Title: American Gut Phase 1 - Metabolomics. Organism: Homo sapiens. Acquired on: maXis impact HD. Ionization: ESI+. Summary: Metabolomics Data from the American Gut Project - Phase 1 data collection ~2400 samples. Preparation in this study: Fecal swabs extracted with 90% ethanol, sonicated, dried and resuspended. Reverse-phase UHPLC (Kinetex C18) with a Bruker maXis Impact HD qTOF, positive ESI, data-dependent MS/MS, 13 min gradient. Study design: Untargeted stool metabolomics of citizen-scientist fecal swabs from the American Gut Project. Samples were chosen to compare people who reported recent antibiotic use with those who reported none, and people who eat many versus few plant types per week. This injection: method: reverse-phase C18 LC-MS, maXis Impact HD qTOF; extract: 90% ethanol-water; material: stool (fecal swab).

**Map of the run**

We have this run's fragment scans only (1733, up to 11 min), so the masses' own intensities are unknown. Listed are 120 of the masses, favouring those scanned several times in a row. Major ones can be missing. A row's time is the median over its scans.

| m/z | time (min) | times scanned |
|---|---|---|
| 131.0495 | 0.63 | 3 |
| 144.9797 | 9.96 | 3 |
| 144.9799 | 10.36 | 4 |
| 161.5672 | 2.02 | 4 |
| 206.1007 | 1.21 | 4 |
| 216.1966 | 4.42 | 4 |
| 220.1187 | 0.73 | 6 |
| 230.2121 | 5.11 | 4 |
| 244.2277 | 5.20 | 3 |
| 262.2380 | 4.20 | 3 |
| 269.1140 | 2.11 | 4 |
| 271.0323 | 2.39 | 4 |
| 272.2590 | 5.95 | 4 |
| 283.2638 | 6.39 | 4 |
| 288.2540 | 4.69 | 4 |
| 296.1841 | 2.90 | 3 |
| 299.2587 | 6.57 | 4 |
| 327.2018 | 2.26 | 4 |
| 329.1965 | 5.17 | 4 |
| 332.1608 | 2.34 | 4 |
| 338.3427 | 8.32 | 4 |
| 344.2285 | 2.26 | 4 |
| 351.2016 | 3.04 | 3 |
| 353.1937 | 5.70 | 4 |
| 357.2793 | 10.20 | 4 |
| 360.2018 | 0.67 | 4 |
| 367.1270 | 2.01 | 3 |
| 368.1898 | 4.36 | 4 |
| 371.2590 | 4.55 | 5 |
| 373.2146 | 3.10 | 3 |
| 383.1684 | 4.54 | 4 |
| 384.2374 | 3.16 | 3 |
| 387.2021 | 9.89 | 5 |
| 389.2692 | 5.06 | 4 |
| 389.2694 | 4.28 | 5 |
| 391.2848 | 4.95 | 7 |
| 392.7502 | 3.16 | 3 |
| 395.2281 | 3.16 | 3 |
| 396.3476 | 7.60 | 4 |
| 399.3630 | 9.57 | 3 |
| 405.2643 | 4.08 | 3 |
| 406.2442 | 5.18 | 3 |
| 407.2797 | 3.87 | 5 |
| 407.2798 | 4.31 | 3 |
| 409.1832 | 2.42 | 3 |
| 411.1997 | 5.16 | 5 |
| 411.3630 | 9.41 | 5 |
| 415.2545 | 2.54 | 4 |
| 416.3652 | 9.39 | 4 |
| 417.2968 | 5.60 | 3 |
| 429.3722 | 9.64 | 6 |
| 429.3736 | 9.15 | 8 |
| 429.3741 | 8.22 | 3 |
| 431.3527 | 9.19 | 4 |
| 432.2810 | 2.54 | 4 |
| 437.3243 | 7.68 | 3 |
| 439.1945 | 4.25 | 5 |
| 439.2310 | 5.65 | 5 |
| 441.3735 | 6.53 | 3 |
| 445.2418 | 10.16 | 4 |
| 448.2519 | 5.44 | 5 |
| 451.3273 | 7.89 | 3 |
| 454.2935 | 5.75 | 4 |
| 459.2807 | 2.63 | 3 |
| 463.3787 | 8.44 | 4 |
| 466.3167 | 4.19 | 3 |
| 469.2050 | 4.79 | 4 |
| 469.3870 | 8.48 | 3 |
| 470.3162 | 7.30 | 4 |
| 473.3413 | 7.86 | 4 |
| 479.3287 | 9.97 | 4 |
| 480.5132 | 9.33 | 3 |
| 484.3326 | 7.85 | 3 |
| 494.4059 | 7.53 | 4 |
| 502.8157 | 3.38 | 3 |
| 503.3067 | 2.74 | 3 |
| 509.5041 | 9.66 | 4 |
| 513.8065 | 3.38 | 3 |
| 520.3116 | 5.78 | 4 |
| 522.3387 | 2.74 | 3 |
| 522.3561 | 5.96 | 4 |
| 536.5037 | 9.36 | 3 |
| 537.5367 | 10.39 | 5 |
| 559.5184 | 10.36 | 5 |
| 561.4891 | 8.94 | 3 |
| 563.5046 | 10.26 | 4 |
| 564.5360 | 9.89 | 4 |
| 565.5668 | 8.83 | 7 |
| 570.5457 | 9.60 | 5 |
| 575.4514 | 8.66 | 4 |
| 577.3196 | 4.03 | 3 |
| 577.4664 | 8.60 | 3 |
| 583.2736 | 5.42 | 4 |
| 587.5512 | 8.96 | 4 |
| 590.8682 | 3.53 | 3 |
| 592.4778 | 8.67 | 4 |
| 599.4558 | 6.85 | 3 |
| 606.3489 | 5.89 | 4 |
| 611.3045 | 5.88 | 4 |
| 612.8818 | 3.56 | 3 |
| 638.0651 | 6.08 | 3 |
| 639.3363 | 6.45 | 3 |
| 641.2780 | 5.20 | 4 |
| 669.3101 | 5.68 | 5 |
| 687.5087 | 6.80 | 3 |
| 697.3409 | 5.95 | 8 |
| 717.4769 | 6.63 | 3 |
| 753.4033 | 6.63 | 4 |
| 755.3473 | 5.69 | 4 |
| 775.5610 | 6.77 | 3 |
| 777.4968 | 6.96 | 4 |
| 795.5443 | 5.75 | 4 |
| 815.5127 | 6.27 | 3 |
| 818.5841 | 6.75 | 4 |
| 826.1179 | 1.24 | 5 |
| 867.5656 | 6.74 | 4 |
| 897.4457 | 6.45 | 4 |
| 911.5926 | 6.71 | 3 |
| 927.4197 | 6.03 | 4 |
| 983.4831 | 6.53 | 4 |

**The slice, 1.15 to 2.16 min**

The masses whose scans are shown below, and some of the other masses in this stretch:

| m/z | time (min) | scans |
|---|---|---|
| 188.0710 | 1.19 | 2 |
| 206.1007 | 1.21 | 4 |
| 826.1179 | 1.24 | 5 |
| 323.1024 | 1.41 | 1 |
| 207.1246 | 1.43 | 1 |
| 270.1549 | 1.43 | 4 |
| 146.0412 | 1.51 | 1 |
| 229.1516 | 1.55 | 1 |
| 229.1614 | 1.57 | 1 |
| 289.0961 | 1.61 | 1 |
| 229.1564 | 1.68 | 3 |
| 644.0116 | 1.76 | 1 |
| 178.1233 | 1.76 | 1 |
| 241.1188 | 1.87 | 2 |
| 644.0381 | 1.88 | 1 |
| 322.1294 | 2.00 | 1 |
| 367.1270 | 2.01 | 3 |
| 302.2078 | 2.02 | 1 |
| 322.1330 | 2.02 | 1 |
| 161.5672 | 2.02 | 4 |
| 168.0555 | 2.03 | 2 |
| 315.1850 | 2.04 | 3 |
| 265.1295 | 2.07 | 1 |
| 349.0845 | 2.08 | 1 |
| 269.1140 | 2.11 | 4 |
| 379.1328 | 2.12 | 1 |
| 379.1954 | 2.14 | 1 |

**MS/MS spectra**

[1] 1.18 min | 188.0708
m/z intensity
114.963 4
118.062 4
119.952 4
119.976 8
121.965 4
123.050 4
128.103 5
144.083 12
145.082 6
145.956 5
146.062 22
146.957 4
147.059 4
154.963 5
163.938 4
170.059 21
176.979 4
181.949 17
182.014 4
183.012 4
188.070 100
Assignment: Ion formula C11H10NO2+; adduct and structure open.

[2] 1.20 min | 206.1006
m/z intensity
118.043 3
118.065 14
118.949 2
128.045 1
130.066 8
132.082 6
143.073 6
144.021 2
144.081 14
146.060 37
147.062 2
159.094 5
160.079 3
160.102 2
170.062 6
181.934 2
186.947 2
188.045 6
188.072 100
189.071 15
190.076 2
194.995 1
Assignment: Small ions: 144.081 C10H10N+, 130.066 C9H8N+, 118.065 C8H8N+.

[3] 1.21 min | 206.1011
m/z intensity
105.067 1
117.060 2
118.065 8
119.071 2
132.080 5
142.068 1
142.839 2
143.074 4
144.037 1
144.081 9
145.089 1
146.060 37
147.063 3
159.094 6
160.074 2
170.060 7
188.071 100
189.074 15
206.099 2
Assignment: Small ions: 144.081 C10H10N+, 118.065 C8H8N+.

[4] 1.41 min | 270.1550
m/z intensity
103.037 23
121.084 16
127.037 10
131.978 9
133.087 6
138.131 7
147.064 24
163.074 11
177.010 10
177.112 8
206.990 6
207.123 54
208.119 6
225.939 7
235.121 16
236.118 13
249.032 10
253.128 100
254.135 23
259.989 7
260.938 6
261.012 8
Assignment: Assigned product ions: 253.128 C10H21O7+, 208.119 C8H18NO5+, 207.123 C9H19O5+, 177.112 C8H17O4+. Ion formula probably C10H24NO7+.

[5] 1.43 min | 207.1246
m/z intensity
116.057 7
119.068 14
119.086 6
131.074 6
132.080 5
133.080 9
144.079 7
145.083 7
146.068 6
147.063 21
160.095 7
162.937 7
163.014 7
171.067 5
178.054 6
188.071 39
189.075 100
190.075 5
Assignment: Small ions: 132.080 C9H10N+.

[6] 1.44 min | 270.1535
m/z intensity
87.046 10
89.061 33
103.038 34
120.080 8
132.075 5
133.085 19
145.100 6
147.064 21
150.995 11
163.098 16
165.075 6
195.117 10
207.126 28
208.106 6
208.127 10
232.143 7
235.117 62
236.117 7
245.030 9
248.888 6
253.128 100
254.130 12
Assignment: Precursor loses NH3 to 253.128, H2O + NH3 to 235.117.

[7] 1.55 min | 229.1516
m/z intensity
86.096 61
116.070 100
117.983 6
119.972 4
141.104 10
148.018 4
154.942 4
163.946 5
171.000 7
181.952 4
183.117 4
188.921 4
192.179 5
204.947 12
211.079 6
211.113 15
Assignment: Small ions: 86.096 C5H12N+. Often a marker: 86.096 (leucine or isoleucine immonium); isomers are possible.

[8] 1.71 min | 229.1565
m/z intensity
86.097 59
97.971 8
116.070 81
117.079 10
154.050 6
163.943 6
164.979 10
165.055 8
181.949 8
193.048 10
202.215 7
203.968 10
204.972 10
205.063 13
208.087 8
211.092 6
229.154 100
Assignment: Unassigned.

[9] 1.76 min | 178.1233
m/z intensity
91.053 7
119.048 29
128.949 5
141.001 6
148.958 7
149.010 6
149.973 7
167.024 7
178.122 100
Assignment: Ion formula C11H16NO+; adduct and structure open. This scan alone may not settle the call.

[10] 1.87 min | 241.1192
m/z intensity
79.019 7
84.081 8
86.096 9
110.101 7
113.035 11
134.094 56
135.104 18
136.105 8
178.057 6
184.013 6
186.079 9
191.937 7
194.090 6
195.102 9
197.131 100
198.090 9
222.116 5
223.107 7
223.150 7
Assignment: Ion formula probably C11H17N2O4+. This scan alone may not settle the call.

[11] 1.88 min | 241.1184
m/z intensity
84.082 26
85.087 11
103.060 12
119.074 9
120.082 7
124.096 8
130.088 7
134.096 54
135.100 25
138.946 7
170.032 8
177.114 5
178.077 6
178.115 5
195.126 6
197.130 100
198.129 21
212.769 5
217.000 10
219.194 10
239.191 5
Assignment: Ion formula probably C11H17N2O4+. This scan alone may not settle the call.

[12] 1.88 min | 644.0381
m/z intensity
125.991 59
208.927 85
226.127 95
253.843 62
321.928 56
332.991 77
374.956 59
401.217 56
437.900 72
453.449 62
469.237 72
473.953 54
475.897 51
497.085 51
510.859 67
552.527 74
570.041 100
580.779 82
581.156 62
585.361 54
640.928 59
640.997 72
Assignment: Ion formula probably C25H23BrN7O5S2+. This scan alone may not settle the call.

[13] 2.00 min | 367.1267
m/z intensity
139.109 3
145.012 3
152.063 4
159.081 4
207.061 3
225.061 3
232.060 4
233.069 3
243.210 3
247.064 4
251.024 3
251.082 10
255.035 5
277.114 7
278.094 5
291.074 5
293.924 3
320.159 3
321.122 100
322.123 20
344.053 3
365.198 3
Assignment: Likely formula C18H17F3N2O3 ([M+H]+, ion C18H18F3N2O3+). This scan alone may not settle the call.
Structure candidates for C18H17F3N2O3 [M+H]+, most likely first: 0.25 Ridogrel, O=C(O)CCCCON=C(c1cccnc1)c1cccc(C(F)(F)F)c1 | 0.75 none of these

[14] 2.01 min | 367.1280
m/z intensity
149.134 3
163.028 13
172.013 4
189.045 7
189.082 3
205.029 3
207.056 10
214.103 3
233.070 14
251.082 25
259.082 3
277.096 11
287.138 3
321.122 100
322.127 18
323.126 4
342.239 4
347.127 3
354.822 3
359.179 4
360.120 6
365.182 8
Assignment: Ion formula probably C20H19N2O5+. This scan alone may not settle the call.

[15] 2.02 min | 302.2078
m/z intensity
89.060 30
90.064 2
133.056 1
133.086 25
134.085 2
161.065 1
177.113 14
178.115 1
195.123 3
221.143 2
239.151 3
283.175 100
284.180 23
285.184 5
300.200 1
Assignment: Reads as magnesium adduct ion (MgC16H31O2Na+).

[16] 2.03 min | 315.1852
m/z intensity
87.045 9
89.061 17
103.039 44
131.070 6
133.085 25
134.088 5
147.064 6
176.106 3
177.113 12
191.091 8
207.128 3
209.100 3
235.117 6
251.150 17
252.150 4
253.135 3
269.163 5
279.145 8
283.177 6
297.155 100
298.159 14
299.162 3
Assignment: Reads as magnesium adduct ion (MgC15H31O3S+).

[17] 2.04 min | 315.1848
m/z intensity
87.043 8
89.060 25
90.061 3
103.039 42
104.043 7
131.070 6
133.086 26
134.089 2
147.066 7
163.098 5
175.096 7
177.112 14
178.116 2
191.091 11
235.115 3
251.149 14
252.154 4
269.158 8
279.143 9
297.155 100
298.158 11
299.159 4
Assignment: Reads as magnesium adduct ion (MgC15H31O3S+).

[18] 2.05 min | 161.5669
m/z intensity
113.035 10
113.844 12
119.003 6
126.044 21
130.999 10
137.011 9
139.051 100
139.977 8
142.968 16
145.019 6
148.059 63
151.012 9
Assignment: No annotation.

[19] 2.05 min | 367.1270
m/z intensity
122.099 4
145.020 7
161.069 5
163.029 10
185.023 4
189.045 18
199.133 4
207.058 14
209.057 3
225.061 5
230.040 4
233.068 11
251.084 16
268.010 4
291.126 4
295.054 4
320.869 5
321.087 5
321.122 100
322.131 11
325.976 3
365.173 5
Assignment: Likely formula C18H17F3N2O3 ([M+H]+, ion C18H18F3N2O3+). This scan alone may not settle the call.
Structure candidates for C18H17F3N2O3 [M+H]+, most likely first: 0.25 Ridogrel, O=C(O)CCCCON=C(c1cccnc1)c1cccc(C(F)(F)F)c1 | 0.75 none of these

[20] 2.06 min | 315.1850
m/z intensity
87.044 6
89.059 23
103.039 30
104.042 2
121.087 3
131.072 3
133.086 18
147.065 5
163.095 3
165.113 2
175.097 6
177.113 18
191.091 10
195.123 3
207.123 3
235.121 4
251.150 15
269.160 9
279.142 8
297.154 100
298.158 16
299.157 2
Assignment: Reads as magnesium adduct ion (MgC15H31O3S+).

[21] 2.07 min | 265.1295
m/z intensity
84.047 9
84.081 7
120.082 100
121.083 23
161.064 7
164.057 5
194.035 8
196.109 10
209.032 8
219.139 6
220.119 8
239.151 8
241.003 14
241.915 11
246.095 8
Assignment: Small ions: 120.082 C8H10N+, 84.081 C5H10N+. Often a marker: 120.082 (phenylalanine immonium); isomers are possible.

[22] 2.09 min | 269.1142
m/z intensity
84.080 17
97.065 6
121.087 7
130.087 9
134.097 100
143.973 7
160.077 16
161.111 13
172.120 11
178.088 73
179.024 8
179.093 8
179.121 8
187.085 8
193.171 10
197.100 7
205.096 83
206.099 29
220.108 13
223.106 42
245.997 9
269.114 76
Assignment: Ion formula probably C12H17N2O5+. This scan alone may not settle the call.

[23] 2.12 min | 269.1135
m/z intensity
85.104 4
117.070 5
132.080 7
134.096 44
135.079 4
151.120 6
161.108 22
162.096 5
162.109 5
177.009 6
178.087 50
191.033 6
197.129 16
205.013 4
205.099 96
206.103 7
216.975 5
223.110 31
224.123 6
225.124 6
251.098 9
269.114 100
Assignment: Ion formula probably C12H17N2O5+. This scan alone may not settle the call.

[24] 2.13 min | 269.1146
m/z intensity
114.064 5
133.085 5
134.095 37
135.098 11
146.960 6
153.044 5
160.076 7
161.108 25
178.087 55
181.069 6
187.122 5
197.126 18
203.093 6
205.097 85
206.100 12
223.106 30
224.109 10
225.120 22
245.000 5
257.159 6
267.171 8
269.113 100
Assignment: Small ions: 161.108 C10H13N2+.

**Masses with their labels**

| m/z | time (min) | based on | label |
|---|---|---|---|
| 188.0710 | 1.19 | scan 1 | probably C11H10NO2+ |
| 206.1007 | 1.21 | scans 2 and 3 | unknown |
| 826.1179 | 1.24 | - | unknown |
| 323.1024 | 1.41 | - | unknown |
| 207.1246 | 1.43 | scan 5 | unknown |
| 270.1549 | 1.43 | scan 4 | tentatively C10H24NO7+ |
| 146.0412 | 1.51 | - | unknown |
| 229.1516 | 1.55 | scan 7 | unknown |
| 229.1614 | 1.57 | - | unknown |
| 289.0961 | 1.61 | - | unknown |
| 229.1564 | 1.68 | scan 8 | unknown |
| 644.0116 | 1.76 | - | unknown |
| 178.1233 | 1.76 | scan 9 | probably C11H16NO+ |
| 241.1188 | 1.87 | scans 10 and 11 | tentatively C11H17N2O4+ |
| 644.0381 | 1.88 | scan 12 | tentatively C25H23BrN7O5S2+ |
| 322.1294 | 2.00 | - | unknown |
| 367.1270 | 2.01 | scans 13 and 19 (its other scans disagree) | probably C18H17F3N2O3 [M+H]+ |
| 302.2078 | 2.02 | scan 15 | probably a magnesium adduct ion |
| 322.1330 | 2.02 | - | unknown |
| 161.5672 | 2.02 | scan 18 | unknown |
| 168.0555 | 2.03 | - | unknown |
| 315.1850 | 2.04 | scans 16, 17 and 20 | probably a magnesium adduct ion |
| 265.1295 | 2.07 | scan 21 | unknown |
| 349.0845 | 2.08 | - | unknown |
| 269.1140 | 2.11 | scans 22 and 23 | tentatively C12H17N2O5+ |
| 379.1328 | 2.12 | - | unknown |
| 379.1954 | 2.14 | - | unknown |